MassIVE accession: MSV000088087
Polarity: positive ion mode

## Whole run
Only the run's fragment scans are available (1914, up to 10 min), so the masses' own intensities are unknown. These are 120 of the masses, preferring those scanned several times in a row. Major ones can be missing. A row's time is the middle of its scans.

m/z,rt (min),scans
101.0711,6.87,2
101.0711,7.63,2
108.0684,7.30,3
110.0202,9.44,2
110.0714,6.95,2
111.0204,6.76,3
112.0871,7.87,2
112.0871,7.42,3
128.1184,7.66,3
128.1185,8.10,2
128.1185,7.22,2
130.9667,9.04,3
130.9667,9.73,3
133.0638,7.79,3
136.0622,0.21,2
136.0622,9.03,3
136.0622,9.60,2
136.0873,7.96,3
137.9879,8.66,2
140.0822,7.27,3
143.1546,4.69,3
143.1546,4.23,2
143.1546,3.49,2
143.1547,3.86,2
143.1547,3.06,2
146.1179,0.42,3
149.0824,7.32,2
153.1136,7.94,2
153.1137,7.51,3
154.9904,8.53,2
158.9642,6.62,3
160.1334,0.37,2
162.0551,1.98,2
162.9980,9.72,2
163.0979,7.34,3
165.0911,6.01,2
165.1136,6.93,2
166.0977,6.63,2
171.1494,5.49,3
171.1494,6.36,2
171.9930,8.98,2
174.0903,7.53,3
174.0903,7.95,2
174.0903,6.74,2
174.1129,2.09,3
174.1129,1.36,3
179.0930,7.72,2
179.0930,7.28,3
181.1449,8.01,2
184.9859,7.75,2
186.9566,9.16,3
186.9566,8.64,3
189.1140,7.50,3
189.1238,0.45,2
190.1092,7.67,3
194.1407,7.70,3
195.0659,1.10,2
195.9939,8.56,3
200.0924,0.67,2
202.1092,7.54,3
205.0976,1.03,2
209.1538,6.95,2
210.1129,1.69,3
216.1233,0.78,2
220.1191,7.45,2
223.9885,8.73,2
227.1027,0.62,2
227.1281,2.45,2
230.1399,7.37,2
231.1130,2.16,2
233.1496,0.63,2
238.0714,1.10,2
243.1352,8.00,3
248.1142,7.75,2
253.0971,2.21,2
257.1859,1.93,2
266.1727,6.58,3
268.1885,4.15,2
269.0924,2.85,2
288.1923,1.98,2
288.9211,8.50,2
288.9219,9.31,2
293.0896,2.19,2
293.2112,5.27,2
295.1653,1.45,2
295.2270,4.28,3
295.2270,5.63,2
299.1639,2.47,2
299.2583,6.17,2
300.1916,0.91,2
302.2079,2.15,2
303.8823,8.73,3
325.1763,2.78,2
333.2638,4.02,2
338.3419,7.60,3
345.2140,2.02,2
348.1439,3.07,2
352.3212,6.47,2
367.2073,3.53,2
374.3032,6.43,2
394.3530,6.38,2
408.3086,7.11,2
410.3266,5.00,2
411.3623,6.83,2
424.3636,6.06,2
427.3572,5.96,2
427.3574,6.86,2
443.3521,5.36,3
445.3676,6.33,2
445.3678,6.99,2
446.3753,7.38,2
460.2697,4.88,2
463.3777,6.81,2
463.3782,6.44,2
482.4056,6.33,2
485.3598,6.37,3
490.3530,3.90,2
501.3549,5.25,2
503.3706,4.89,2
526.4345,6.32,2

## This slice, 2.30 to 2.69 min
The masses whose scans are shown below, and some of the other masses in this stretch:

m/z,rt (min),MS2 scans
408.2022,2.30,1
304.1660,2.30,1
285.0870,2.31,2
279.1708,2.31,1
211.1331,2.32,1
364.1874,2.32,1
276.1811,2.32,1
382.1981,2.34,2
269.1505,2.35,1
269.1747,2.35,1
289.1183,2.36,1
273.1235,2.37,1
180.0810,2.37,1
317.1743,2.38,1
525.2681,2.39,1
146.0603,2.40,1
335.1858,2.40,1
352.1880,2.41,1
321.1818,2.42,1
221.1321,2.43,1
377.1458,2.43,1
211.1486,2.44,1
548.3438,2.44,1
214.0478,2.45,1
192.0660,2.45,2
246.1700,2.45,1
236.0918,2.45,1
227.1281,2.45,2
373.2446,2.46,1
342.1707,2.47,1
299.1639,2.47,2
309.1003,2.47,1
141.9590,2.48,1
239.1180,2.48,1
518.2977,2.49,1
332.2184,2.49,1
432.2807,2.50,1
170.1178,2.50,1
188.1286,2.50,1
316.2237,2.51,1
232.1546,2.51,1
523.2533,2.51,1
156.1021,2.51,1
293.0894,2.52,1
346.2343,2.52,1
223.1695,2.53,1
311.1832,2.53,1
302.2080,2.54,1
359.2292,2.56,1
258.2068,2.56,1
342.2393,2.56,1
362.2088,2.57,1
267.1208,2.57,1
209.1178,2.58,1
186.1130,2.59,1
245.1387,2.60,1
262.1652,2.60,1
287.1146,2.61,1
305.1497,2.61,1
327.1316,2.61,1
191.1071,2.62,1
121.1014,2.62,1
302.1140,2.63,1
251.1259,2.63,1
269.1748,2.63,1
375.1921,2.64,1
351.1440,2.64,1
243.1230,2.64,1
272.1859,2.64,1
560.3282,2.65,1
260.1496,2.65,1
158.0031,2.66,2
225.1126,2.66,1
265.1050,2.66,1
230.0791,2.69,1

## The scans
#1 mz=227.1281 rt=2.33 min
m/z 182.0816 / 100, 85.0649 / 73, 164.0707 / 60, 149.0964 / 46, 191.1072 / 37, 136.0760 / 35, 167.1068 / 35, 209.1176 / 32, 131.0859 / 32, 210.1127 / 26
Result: Neutral losses: H2O to 209.1176, 2 H2O to 191.1072, C2H4O2 to 167.1068. Low-mass fragments fit 149.0964 C10H13O+, 85.0649 C5H9O+.

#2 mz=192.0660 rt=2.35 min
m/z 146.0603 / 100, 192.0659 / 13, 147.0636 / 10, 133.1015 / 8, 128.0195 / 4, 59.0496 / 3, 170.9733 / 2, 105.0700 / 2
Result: [M+H]+ of C10H9NO3; best candidate, uncertain: 5-hydroxyindole-3-acetic acid, O=C(O)Cc1c[nH]c2ccc(O)cc12. (p = 0.56). Class: Indoles and derivatives.
Ranked candidates for C10H9NO3 [M+H]+:
- 5-hydroxyindole-3-acetic acid, O=C(O)Cc1c[nH]c2ccc(O)cc12 (0.56)
- (2-oxo-2,3-dihydro-1H-indol-3-yl)acetic acid, O=C(O)CC1C(O)=Nc2ccccc21 (0.07)
- not listed (0.37)
Peak assignments:
- 192.0659: precursor
- 146.0603: C9H8NO+ (CH2O2 lost)

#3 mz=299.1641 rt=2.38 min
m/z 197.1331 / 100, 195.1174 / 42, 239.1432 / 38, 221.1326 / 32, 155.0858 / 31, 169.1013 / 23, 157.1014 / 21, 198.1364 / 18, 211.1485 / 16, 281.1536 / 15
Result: The ion is best explained as C19H23O3+.
Peak assignments:
- 281.1536: C19H21O2+ (H2O lost)
- 239.1432: C17H19O+ (C2H4O2 lost)
- 221.1326: C17H17+ (C2H6O3 lost)
- 211.1485: C16H19+ (C3H4O3 lost)
- 197.1331: C15H17+
- 195.1174: C15H15+
- 169.1013: C13H13+
- 157.1014: C12H13+
- 155.0858: C12H11+

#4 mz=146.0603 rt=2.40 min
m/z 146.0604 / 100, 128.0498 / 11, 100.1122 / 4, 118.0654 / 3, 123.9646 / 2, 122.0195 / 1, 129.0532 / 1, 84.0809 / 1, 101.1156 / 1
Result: Composition C9H8NO+; not identified further. (p = 0.98).
Peak assignments:
- 146.0604: precursor
- 128.0498: C9H6N+ (H2O lost)
- 118.0654: C8H8N+ (CO lost)

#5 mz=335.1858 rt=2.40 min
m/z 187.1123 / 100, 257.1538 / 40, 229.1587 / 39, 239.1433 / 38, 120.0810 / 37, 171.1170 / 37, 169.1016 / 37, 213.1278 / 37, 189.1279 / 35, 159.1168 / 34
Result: Neutral losses: C6H10O4 to 189.1279. Low-mass fragments fit 171.1170 C13H15+, 169.1016 C13H13+, 159.1168 C12H15+, 120.0810 C8H10N+.

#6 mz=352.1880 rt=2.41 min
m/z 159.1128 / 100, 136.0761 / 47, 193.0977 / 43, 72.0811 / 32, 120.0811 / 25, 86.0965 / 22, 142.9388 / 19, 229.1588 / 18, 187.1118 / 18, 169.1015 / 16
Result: Tentative composition C17H26N3O5+. This scan alone may not settle the call. (p = 0.57).
Ranked candidates for C17H25N3O5 [M+H]+:
- Gly-Tyr-Ile, CCC(C)C(NC(=O)C(Cc1ccc(O)cc1)NC(=O)CN)C(=O)O (0.06)
- Gly-Tyr-Leu, CC(C)CC(NC(=O)C(Cc1ccc(O)cc1)NC(=O)CN)C(=O)O (0.05)
- not listed (0.89)
Peak assignments:
- 229.1588: C16H21O+
- 193.0977: C10H13N2O2+
- 187.1118: C13H15O+
- 169.1015: C13H13+
- 159.1128: C7H15N2O2+
- 136.0761: C8H10NO+
- 120.0811: C8H10N+
- 86.0965: C5H12N+
- 72.0811: C4H10N+

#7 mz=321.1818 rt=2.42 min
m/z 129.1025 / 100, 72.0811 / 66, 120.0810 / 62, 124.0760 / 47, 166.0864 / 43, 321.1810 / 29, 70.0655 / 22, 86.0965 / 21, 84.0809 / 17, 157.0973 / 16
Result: Low-mass fragments fit 157.0973 C7H13N2O2+, 129.1025 C6H13N2O+, 124.0760 C7H10NO+, 120.0810 C8H10N+, 86.0965 C5H12N+, 84.0809 C5H10N+, 72.0811 C4H10N+, 70.0655 C4H8N+. Tentative formulas, best first: C17H25N2O4+, score 0.18.

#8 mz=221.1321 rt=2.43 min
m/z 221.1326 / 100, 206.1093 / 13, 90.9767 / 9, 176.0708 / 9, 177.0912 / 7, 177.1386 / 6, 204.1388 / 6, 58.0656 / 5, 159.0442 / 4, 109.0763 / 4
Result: Low-mass fragments fit 58.0656 C3H8N+.

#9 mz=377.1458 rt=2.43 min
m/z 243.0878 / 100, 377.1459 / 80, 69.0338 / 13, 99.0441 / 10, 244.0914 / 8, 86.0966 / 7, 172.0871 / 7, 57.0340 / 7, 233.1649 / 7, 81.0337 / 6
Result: Tentative: Riboflavin (C17H20N4O6, [M+H]+), OC(C(O)CO)C(O)Cn1c2nc(=O)[nH]c(=O)c-2nc2cc(C)c(C)cc21, or a close isomer.
Peak assignments:
- 377.1459: precursor
- 243.0878: C12H11N4O2+
- 172.0871: C10H10N3+
- 99.0441: C5H7O2+
- 81.0337: C5H5O+
- 69.0338: C4H5O+
- 57.0340: C3H5O+

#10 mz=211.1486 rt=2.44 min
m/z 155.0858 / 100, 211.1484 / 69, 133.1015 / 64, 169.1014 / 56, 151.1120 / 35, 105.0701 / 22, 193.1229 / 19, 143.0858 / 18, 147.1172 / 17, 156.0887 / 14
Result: Composition C16H19+; not identified further. This scan alone may not settle the call. (p = 0.96).
Ranked candidates for C16H20O [M+H-H2O]+:
- 13-methyl-4,4-bisnor-8,11,13-podocarpatrien-3-one, Cc1ccc2c(c1)CCC1CC(=O)CCC21C (0.10)
- not listed (0.90)
Peak assignments:
- 211.1484: precursor
- 169.1014: C13H13+ (C3H6 lost)
- 155.0858: C12H11+ (C4H8 lost)
- 147.1172: C11H15+ (C5H4 lost)
- 143.0858: C11H11+ (C5H8 lost)
- 133.1015: C10H13+ (C6H6 lost)
- 105.0701: C8H9+

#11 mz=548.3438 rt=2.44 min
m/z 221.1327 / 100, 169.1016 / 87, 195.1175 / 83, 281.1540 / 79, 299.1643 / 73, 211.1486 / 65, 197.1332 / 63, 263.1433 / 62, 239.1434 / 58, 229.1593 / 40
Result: Tentative formulas, best first: C27H50NO10+, score 0.73. Under C27H50NO10+: assigned ions: 299.1643 C19H23O3+, 281.1540 C19H21O2+, 263.1433 C19H19O+, 239.1434 C17H19O+, 229.1593 C16H21O+, 221.1327 C17H17+, 211.1486 C16H19+, 197.1332 C15H17+, 195.1175 C15H15+, 169.1016 C13H13+.

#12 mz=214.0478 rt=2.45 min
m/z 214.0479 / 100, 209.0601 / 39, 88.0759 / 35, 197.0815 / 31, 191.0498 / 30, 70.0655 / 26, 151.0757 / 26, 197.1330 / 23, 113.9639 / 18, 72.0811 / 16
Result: Elutes with scan 2, and the two masses fit one molecule, C10H9NO3, as [M+H]+ there and [M+Na]+ here. That would make the ion C10H9NNaO3+.

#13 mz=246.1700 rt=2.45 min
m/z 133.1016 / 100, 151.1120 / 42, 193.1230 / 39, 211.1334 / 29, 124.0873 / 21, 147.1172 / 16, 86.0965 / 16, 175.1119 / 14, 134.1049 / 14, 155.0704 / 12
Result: Likely formula C12H20O4 ([M+NH4]+, ion C12H24NO4+). (p = 0.98).
Ranked candidates for C12H20O4 [M+NH4]+:
- 11-hydroxy-9,10-dihydrojasmonic acid, CC(O)CCCC1C(=O)CCC1CC(=O)O (0.19)
- 12-hydroxy-9,10-dihydrojasmonic acid, O=C(O)CC1CCC(=O)C1CCCCCO (0.03)
- not listed (0.78)
Peak assignments:
- 211.1334: C12H19O3+ (H2O + NH3 lost)
- 193.1230: C12H17O2+ (2 H2O + NH3 lost)
- 175.1119: C12H15O+
- 151.1120: C10H15O+
- 147.1172: C11H15+
- 133.1016: C10H13+

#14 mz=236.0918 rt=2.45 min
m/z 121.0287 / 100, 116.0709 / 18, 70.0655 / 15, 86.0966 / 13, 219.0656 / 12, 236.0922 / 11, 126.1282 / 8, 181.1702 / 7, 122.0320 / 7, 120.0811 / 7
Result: Likely formula C12H13NO4 ([M+H]+, ion C12H14NO4+). (p = 0.78).
Peak assignments:
- 236.0922: precursor
- 219.0656: C12H11O4+ (NH3 lost)
- 121.0287: C7H5O2+
- 120.0811: C8H10N+
- 116.0709: C5H10NO2+
- 70.0655: C4H8N+

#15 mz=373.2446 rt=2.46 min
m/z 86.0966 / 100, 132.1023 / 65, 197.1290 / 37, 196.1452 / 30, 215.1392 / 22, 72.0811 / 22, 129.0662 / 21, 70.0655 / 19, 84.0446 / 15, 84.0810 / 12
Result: Likely formula C17H32N4O5 ([M+H]+, ion C17H33N4O5+). (p = 0.96).
Ranked candidates for C17H32N4O5 [M+H]+:
- Gln-Ile-Leu, CCC(C)C(NC(=O)C(N)CCC(N)=O)C(=O)NC(CC(C)C)C(=O)O (0.08)
- Gln-Leu-Ile, CCC(C)C(NC(=O)C(CC(C)C)NC(=O)C(N)CCC(N)=O)C(=O)O (0.05)
- Gln-Leu-Leu, CC(C)CC(NC(=O)C(CC(C)C)NC(=O)C(N)CCC(N)=O)C(=O)O (0.05)
- not listed (0.82)
Peak assignments:
- 215.1392: C10H19N2O3+
- 197.1290: C10H17N2O2+
- 196.1452: C10H18N3O+
- 132.1023: C6H14NO2+
- 129.0662: C5H9N2O2+
- 86.0966: C5H12N+
- 84.0810: C5H10N+
- 84.0446: C4H6NO+
- 72.0811: C4H10N+
- 70.0655: C4H8N+

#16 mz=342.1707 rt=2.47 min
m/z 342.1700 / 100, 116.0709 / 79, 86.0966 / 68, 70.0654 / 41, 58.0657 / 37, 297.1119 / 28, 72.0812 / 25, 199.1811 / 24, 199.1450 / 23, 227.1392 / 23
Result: Likely formula C20H24NO4 ([M]+, ion C20H24NO4+). (p = 0.82).
Ranked candidates:
- Magnoflorine, COc1cc2c3c(c1[O-])-c1c(ccc(OC)c1O)CC3[N+](C)(C)CC2 as [M]+ (0.11)
- COc1cc2c(cc1O)CC1c3c(cc(O)c(OC)c3-2)CC[N+]1(C)C as [M]+ (0.07)
- CCN1CCc2cc(OC)c(O)c3c2C1Cc1cc(O)c(OC)cc1-3 as [M+H]+ (0.06)
- COc1ccc2c(c1O)-c1c(OC)c(O)cc3c1C(C2)[N+](C)(C)CC3 as [M]+ (0.05)
- COc1cc2c3c(c1O)-c1c(ccc(O)c1OC)CC3[N+](C)(C)CC2 as [M]+ (0.04)
- not listed (0.67)
Peak assignments:
- 342.1700: precursor
- 297.1119: C18H17O4+ (C2H7N lost)
- 116.0709: C5H10NO2+
- 86.0966: C5H12N+
- 72.0812: C4H10N+
- 70.0654: C4H8N+
- 58.0657: C3H8N+

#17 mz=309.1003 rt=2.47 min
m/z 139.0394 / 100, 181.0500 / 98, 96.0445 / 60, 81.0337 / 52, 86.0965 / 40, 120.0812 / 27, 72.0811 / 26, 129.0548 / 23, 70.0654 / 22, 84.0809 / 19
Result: Low-mass fragments fit 139.0394 C7H7O3+, 129.0548 C6H9O3+, 120.0812 C8H10N+, 96.0445 C5H6NO+, 86.0965 C5H12N+, 84.0809 C5H10N+, 81.0337 C5H5O+, 72.0811 C4H10N+, 70.0654 C4H8N+. Tentative formulas, best first: C15H18ClN2O3+, score 0.20.

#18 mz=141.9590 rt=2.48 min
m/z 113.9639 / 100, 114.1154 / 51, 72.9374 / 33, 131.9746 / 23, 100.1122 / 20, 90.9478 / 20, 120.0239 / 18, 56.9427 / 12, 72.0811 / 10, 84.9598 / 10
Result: Reads as inorganic or metal-containing ion. (p = 0.80)

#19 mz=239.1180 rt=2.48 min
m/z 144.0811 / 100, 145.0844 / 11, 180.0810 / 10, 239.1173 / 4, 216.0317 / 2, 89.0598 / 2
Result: Tentative composition C15H15N2O+. (p = 0.62).
Ranked candidates for C15H14N2O [M+H]+:
- O=c1ccccn1CCc1c[nH]c2ccccc12 (in silico) (0.11)
- 1-[2-(1H-indol-3-yl)ethyl]pyrrole-2-carbaldehyde, O=Cc1cccn1CCc1c[nH]c2ccccc12 (0.05)
- not listed (0.84)
Peak assignments:
- 239.1173: precursor
- 180.0810: C13H10N+ (C2H5NO lost)
- 144.0811: C10H10N+ (C5H5NO lost)

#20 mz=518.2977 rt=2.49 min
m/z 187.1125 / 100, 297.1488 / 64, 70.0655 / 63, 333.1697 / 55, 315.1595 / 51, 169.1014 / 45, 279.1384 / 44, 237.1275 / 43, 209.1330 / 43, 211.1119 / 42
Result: Low-mass fragments fit 169.1014 C13H13+, 70.0655 C4H8N+.

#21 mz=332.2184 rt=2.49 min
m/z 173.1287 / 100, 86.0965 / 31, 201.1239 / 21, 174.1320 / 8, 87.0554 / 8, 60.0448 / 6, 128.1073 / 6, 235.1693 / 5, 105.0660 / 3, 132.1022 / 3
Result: Likely formula C15H29N3O5 ([M+H]+, ion C15H30N3O5+). (p = 0.98).
Ranked candidates for C15H29N3O5 [M+H]+:
- Ser-Ile-Ile, CCC(C)C(NC(=O)C(NC(=O)C(N)CO)C(C)CC)C(=O)O (0.16)
- Ser-Ile-Leu, CCC(C)C(NC(=O)C(N)CO)C(=O)NC(CC(C)C)C(=O)O (0.10)
- Ser-Leu-Leu, CC(C)CC(NC(=O)C(CC(C)C)NC(=O)C(N)CO)C(=O)O (0.04)
- Ser-Leu-Ile, CCC(C)C(NC(=O)C(CC(C)C)NC(=O)C(N)CO)C(=O)O (0.04)
- not listed (0.66)
Peak assignments:
- 201.1239: C9H17N2O3+
- 173.1287: C8H17N2O2+
- 128.1073: C7H14NO+
- 87.0554: C3H7N2O+
- 86.0965: C5H12N+
- 60.0448: C2H6NO+

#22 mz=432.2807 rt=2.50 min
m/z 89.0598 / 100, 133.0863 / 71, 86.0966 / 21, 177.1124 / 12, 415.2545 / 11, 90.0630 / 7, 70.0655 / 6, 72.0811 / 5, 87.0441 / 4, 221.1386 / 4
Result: Composition C18H42NO10+; not identified further. (p = 1.00). Class: Organooxygen compounds.
Peak assignments:
- 415.2545: C18H39O10+ (NH3 lost)
- 221.1386: C10H21O5+
- 177.1124: C8H17O4+
- 133.0863: C6H13O3+
- 89.0598: C4H9O2+
- 87.0441: C4H7O2+

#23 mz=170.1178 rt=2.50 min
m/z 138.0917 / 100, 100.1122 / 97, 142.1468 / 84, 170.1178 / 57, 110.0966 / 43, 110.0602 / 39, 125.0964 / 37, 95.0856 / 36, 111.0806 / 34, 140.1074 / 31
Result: Likely formula C9H15NO2 ([M+H]+, ion C9H16NO2+). (p = 0.81).
Peak assignments:
- 170.1178: precursor
- 140.1074: C8H14NO+ (CH2O lost)
- 138.0917: C8H12NO+ (CH4O lost)
- 125.0964: C8H13O+ (CH3NO lost)
- 111.0806: C7H11O+ (C2H5NO lost)
- 110.0966: C7H12N+ (C2H4O2 lost)
- 110.0602: C6H8NO+ (C3H8O lost)
- 100.1122: C6H14N+ (C3H2O2 lost)
- 95.0856: C7H11+ (C2H5NO2 lost)

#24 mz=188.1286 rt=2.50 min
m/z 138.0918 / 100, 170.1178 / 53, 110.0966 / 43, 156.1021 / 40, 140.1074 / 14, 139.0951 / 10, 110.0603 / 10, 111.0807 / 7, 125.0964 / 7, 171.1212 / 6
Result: Likely formula C9H17NO3 ([M+H]+, ion C9H18NO3+). (p = 0.99).
Peak assignments:
- 170.1178: C9H16NO2+ (H2O lost)
- 156.1021: C8H14NO2+ (CH4O lost)
- 140.1074: C8H14NO+ (CH4O2 lost)
- 138.0918: C8H12NO+
- 125.0964: C8H13O+ (CH5NO2 lost)
- 111.0807: C7H11O+ (C2H7NO2 lost)
- 110.0966: C7H12N+ (C2H6O3 lost)
- 110.0603: C6H8NO+

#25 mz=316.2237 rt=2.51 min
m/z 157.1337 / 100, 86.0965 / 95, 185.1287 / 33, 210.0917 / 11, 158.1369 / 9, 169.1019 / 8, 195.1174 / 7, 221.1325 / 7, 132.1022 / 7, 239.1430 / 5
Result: Likely formula C15H29N3O4 ([M+H]+, ion C15H30N3O4+). (p = 0.96).
Ranked candidates for C15H29N3O4 [M+H]+:
- Ala-Ile-Ile, CCC(C)C(NC(=O)C(NC(=O)C(C)N)C(C)CC)C(=O)O (0.08)
- Ala-Ile-Leu, CCC(C)C(NC(=O)C(C)N)C(=O)NC(CC(C)C)C(=O)O (0.06)
- Ala-Leu-Ile, CCC(C)C(NC(=O)C(CC(C)C)NC(=O)C(C)N)C(=O)O (0.05)
- Ala-Leu-Leu, CC(C)CC(NC(=O)C(CC(C)C)NC(=O)C(C)N)C(=O)O (0.03)
- not listed (0.78)
Peak assignments:
- 185.1287: C9H17N2O2+
- 169.1019: C13H13+
- 157.1337: C8H17N2O+
- 132.1022: C6H14NO2+
- 86.0965: C5H12N+

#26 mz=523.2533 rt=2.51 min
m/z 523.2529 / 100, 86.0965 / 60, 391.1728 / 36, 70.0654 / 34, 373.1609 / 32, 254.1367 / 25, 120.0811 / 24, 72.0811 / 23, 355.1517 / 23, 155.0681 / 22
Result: Low-mass fragments fit 120.0811 C8H10N+, 86.0965 C5H12N+, 72.0811 C4H10N+, 70.0654 C4H8N+.

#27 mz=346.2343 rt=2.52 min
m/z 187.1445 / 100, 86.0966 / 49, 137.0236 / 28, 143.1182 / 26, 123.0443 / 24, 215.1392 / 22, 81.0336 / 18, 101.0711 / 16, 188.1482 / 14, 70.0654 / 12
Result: Likely formula C16H31N3O5 ([M+H]+, ion C16H32N3O5+). This scan alone may not settle the call. (p = 0.82).
Peak assignments:
- 215.1392: C10H19N2O3+
- 187.1445: C9H19N2O2+
- 143.1182: C7H15N2O+
- 137.0236: C7H5O3+
- 123.0443: C7H7O2+
- 101.0711: C4H9N2O+
- 86.0966: C5H12N+
- 81.0336: C5H5O+
- 70.0654: C4H8N+

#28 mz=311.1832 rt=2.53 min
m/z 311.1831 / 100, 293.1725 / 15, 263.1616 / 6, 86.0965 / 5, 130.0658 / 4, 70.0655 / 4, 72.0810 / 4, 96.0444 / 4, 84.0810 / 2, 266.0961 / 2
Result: Neutral losses: H2O to 293.1725. Low-mass fragments fit 130.0658 C9H8N+, 96.0444 C5H6NO+, 86.0965 C5H12N+, 84.0810 C5H10N+, 72.0810 C4H10N+, 70.0655 C4H8N+.

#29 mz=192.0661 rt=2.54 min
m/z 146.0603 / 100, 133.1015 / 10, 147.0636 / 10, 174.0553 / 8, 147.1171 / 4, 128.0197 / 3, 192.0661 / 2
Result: [M+H]+ of C10H9NO3; best candidate, uncertain: 5-hydroxyindole-3-acetic acid, O=C(O)Cc1c[nH]c2ccc(O)cc12. (p = 0.56).
Ranked candidates for C10H9NO3 [M+H]+:
- 5-hydroxyindole-3-acetic acid, O=C(O)Cc1c[nH]c2ccc(O)cc12 (0.56)
- (2-oxo-2,3-dihydro-1H-indol-3-yl)acetic acid, O=C(O)CC1C(O)=Nc2ccccc21 (0.07)
- not listed (0.37)
Peak assignments:
- 192.0661: precursor
- 174.0553: C10H8NO2+ (H2O lost)
- 146.0603: C9H8NO+ (CH2O2 lost)

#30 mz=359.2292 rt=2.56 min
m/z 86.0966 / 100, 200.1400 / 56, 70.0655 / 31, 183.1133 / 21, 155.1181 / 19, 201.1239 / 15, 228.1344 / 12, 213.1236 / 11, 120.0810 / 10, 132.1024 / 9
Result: [M+H]+ of C16H30N4O5; a weak lead is Asn-Leu-Ile, CCC(C)C(NC(=O)C(CC(C)C)NC(=O)C(N)CC(N)=O)C(=O)O or something close to it. (p = 0.52).
Peak assignments:
- 228.1344: C10H18N3O3+
- 213.1236: C10H17N2O3+
- 201.1239: C9H17N2O3+
- 200.1400: C9H18N3O2+
- 183.1133: C9H15N2O2+
- 155.1181: C8H15N2O+
- 132.1024: C6H14NO2+
- 120.0810: C8H10N+
- 86.0966: C5H12N+
- 70.0655: C4H8N+

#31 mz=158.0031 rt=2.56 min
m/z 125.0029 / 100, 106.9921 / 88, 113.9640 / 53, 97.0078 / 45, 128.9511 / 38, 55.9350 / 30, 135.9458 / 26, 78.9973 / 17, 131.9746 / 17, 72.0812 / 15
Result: Probably not a sample metabolite as such: iron adduct ion, FeC5H10O2+. This scan alone may not settle the call. (p = 0.93)

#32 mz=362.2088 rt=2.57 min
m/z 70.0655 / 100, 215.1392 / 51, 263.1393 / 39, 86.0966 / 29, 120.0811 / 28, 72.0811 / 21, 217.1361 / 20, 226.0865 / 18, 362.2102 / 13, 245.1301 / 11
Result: Likely formula C19H27N3O4 ([M+H]+, ion C19H28N3O4+). (p = 0.78).
Ranked candidates for C19H27N3O4 [M+H]+:
- Pro-Phe-Val, CC(C)C(NC(=O)C(Cc1ccccc1)NC(=O)C1CCCN1)C(=O)O (0.09)
- Phe-Pro-Val, CC(C)C(NC(=O)C1CCCN1C(=O)C(N)Cc1ccccc1)C(=O)O (0.03)
- not listed (0.88)
Peak assignments:
- 362.2102: precursor
- 263.1393: C14H19N2O3+ (C5H9NO lost)
- 215.1392: C10H19N2O3+
- 120.0811: C8H10N+
- 86.0966: C5H12N+
- 72.0811: C4H10N+
- 70.0655: C4H8N+

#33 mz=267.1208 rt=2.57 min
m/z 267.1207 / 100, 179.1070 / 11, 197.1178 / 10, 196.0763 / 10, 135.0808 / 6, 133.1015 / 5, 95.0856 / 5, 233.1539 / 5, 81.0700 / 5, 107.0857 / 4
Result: Low-mass fragments fit 107.0857 C8H11+, 95.0856 C7H11+, 81.0700 C6H9+.

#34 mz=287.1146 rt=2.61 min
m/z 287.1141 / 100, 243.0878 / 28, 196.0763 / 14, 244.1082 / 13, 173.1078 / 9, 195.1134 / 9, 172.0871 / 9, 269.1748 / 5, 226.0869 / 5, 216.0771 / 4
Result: [M+H]+ of C14H14N4O3, probably 10-(2-hydroxyethyl)-7,8-dimethylbenzo[g]pteridine-2,4-dione, Cc1cc2nc3c(=O)[nH]c(=O)nc-3n(CCO)c2cc1C. (p = 0.70).
Ranked candidates for C14H14N4O3 [M+H]+:
- 10-(2-hydroxyethyl)-7,8-dimethylbenzo[g]pteridine-2,4-dione, Cc1cc2nc3c(=O)[nH]c(=O)nc-3n(CCO)c2cc1C (0.70)
- not listed (0.30)
Peak assignments:
- 287.1141: precursor
- 244.1082: C13H14N3O2+ (HNCO lost)
- 243.0878: C12H11N4O2+ (C2H4O lost)
- 216.0771: C11H10N3O2+ (C3H5NO lost)
- 196.0763: C13H10NO+ (CH5N3O2 lost)
- 173.1078: C11H13N2+
- 172.0871: C10H10N3+

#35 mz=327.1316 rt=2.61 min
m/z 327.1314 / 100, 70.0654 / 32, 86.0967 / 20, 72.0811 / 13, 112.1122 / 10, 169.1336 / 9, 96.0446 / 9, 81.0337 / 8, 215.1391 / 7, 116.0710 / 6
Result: Tentative composition C16H20N2NaO4+. This ion alone may not settle the call. (p = 0.88).
Peak assignments:
- 327.1314: precursor
- 169.1336: C9H17N2O+
- 116.0710: C5H10NO2+
- 112.1122: C7H14N+
- 96.0446: C5H6NO+
- 86.0967: C5H12N+
- 81.0337: C5H5O+
- 72.0811: C4H10N+
- 70.0654: C4H8N+

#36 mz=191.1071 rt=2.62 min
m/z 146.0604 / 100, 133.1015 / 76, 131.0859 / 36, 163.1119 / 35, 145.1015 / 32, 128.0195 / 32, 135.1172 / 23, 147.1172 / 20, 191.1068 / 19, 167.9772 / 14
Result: Composition C12H15O2+; not identified further. (p = 0.99).
Peak assignments:
- 191.1068: precursor
- 163.1119: C11H15O+ (CO lost)
- 147.1172: C11H15+ (CO2 lost)
- 145.1015: C11H13+ (CH2O2 lost)
- 135.1172: C10H15+ (C2O2 lost)
- 133.1015: C10H13+ (C2H2O2 lost)
- 131.0859: C10H11+ (C2H4O2 lost)

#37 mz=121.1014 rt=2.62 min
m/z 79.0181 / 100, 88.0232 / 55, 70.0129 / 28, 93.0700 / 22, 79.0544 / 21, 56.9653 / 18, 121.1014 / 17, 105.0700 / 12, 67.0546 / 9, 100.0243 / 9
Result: Composition C9H13+; not identified further. This scan alone may not settle the call. Much of the strong signal is not assigned to this ion.

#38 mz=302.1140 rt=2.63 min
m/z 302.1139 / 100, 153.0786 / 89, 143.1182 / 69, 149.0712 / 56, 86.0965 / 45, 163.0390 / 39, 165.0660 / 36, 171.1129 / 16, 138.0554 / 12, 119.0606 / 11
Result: [M+H]+ of C15H15N3O4; best candidate, uncertain: Cc1ncc(CO)c(C=NNc2ccc(C(=O)O)cc2)c1O. (p = 0.51).
Ranked candidates for C15H15N3O4 [M+H]+:
- Cc1ncc(CO)c(C=NNc2ccc(C(=O)O)cc2)c1O (0.51)
- Cc1ncc(CO)c(C=NN=Cc2ccc(O)c(O)c2)c1O (0.08)
- not listed (0.41)
Peak assignments:
- 302.1139: precursor
- 165.0660: C8H9N2O2+
- 163.0390: C9H7O3+
- 153.0786: C8H11NO2+•
- 149.0712: C8H9N2O+
- 138.0554: C7H8NO2+
- 119.0606: C7H7N2+

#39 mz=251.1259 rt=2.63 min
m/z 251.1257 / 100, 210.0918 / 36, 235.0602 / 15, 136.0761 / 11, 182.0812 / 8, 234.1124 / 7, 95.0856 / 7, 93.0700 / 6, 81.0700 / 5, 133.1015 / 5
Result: Composition C12H20NaO4+; not identified further. This ion alone may not settle the call.

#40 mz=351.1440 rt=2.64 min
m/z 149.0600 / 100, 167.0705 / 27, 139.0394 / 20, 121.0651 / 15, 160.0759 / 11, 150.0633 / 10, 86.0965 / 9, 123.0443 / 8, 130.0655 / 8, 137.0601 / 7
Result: Tentative composition C18H23O7+. (p = 0.63).
Peak assignments:
- 167.0705: C9H11O3+
- 149.0600: C9H9O2+
- 139.0394: C7H7O3+
- 137.0601: C8H9O2+
- 123.0443: C7H7O2+
- 121.0651: C8H9O+

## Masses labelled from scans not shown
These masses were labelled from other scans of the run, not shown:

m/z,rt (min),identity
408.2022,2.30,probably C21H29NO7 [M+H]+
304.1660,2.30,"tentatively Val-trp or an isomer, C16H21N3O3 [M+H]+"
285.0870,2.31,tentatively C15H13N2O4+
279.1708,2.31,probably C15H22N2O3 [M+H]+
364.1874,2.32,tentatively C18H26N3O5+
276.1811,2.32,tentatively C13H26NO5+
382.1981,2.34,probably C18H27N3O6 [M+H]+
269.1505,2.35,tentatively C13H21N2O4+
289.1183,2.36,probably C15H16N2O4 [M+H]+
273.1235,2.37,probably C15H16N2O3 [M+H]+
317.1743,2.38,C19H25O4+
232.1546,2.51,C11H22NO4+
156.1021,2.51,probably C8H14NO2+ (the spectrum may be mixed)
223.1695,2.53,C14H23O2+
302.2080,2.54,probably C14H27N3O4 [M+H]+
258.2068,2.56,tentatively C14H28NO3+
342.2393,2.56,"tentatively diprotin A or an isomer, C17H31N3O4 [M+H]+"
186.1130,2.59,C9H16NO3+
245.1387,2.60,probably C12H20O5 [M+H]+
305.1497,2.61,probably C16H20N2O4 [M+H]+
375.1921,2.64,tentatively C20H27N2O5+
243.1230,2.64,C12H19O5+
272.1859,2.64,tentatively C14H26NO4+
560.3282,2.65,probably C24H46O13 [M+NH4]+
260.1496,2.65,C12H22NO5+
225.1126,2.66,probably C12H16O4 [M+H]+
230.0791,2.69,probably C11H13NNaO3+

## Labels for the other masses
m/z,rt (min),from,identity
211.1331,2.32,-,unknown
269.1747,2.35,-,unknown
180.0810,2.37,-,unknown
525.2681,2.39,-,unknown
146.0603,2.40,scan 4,C9H8NO+
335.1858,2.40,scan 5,unknown
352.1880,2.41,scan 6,tentatively C17H26N3O5+
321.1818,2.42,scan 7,unknown
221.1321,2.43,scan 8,unknown
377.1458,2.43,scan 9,"tentatively Riboflavin or an isomer, C17H20N4O6 [M+H]+"
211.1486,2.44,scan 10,probably C16H19+
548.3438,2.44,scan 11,unknown
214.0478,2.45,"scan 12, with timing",probably [M+Na]+ of the molecule that gives 192.0660 (tentatively 5-hydroxyindole-3-acetic acid)
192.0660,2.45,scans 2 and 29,"tentatively 5-hydroxyindole-3-acetic acid, C10H9NO3 [M+H]+"
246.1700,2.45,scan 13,probably C12H20O4 [M+NH4]+
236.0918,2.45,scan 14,probably C12H13NO4 [M+H]+
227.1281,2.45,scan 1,unknown
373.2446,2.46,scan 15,probably C17H32N4O5 [M+H]+
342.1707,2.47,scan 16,probably C20H24NO4 [M]+
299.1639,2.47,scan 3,C19H23O3+
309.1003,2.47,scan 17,unknown
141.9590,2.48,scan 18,probably an inorganic or metal-containing ion
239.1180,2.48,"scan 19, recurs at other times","tentatively C15H15N2O+ (perhaps background, or a peak's tail)"
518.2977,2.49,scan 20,unknown
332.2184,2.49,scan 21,probably C15H29N3O5 [M+H]+
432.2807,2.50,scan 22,C18H42NO10+
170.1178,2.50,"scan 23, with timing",probably [M+H-H2O]+ of the molecule that gives 188.1286 (C9H17NO3)
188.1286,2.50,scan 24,probably C9H17NO3 [M+H]+
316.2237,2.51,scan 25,probably C15H29N3O4 [M+H]+
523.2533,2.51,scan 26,unknown
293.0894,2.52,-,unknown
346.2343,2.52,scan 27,probably C16H31N3O5 [M+H]+
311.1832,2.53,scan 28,unknown
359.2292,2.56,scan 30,"tentatively Asn-Leu-Ile or an isomer, C16H30N4O5 [M+H]+"
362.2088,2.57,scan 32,probably C19H27N3O4 [M+H]+
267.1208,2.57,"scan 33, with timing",probably [M+Na]+ of the molecule that gives 245.1387 (C12H20O5)
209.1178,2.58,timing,probably [M+H-2H2O]+ of the molecule that gives 245.1387 (C12H20O5)
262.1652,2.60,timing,probably [M+NH4]+ of the molecule that gives 245.1387 (C12H20O5)
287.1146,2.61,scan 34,"likely 10-(2-hydroxyethyl)-7,8-dimethylbenzo[g]pteridine-2,4-dione, C14H14N4O3 [M+H]+"
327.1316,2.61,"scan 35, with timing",probably [M+Na]+ of the molecule that gives 305.1497 (C16H20N2O4)
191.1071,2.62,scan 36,C12H15O2+
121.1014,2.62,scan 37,probably C9H13+ (the spectrum may be mixed)
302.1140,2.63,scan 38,"tentatively Cc1ncc(CO)c(C=NNc2ccc(C(=O)O)cc2)c1O, C15H15N3O4 [M+H]+"
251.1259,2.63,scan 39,probably C12H20NaO4+
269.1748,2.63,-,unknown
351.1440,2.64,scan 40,tentatively C18H23O7+
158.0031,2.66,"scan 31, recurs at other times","probably an iron adduct ion (perhaps background, or a peak's tail)"
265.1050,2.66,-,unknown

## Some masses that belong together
- At 2.45 min, 2 masses probably come from one molecule, tentatively 5-hydroxyindole-3-acetic acid (C10H9NO3): 192.0660 [M+H]+ and 214.0478 [M+Na]+.
- At 2.50 min, 2 masses probably come from one molecule, C9H17NO3: 188.1286 [M+H]+ and 170.1178 [M+H-H2O]+.
- At 2.60 min, 4 masses probably come from one molecule, C12H20O5: 245.1387 [M+H]+, 267.1208 [M+Na]+, 262.1652 [M+NH4]+ and 209.1178 [M+H-2H2O]+.
- At 2.61 min, 2 masses probably come from one molecule, C16H20N2O4: 305.1497 [M+H]+ and 327.1316 [M+Na]+.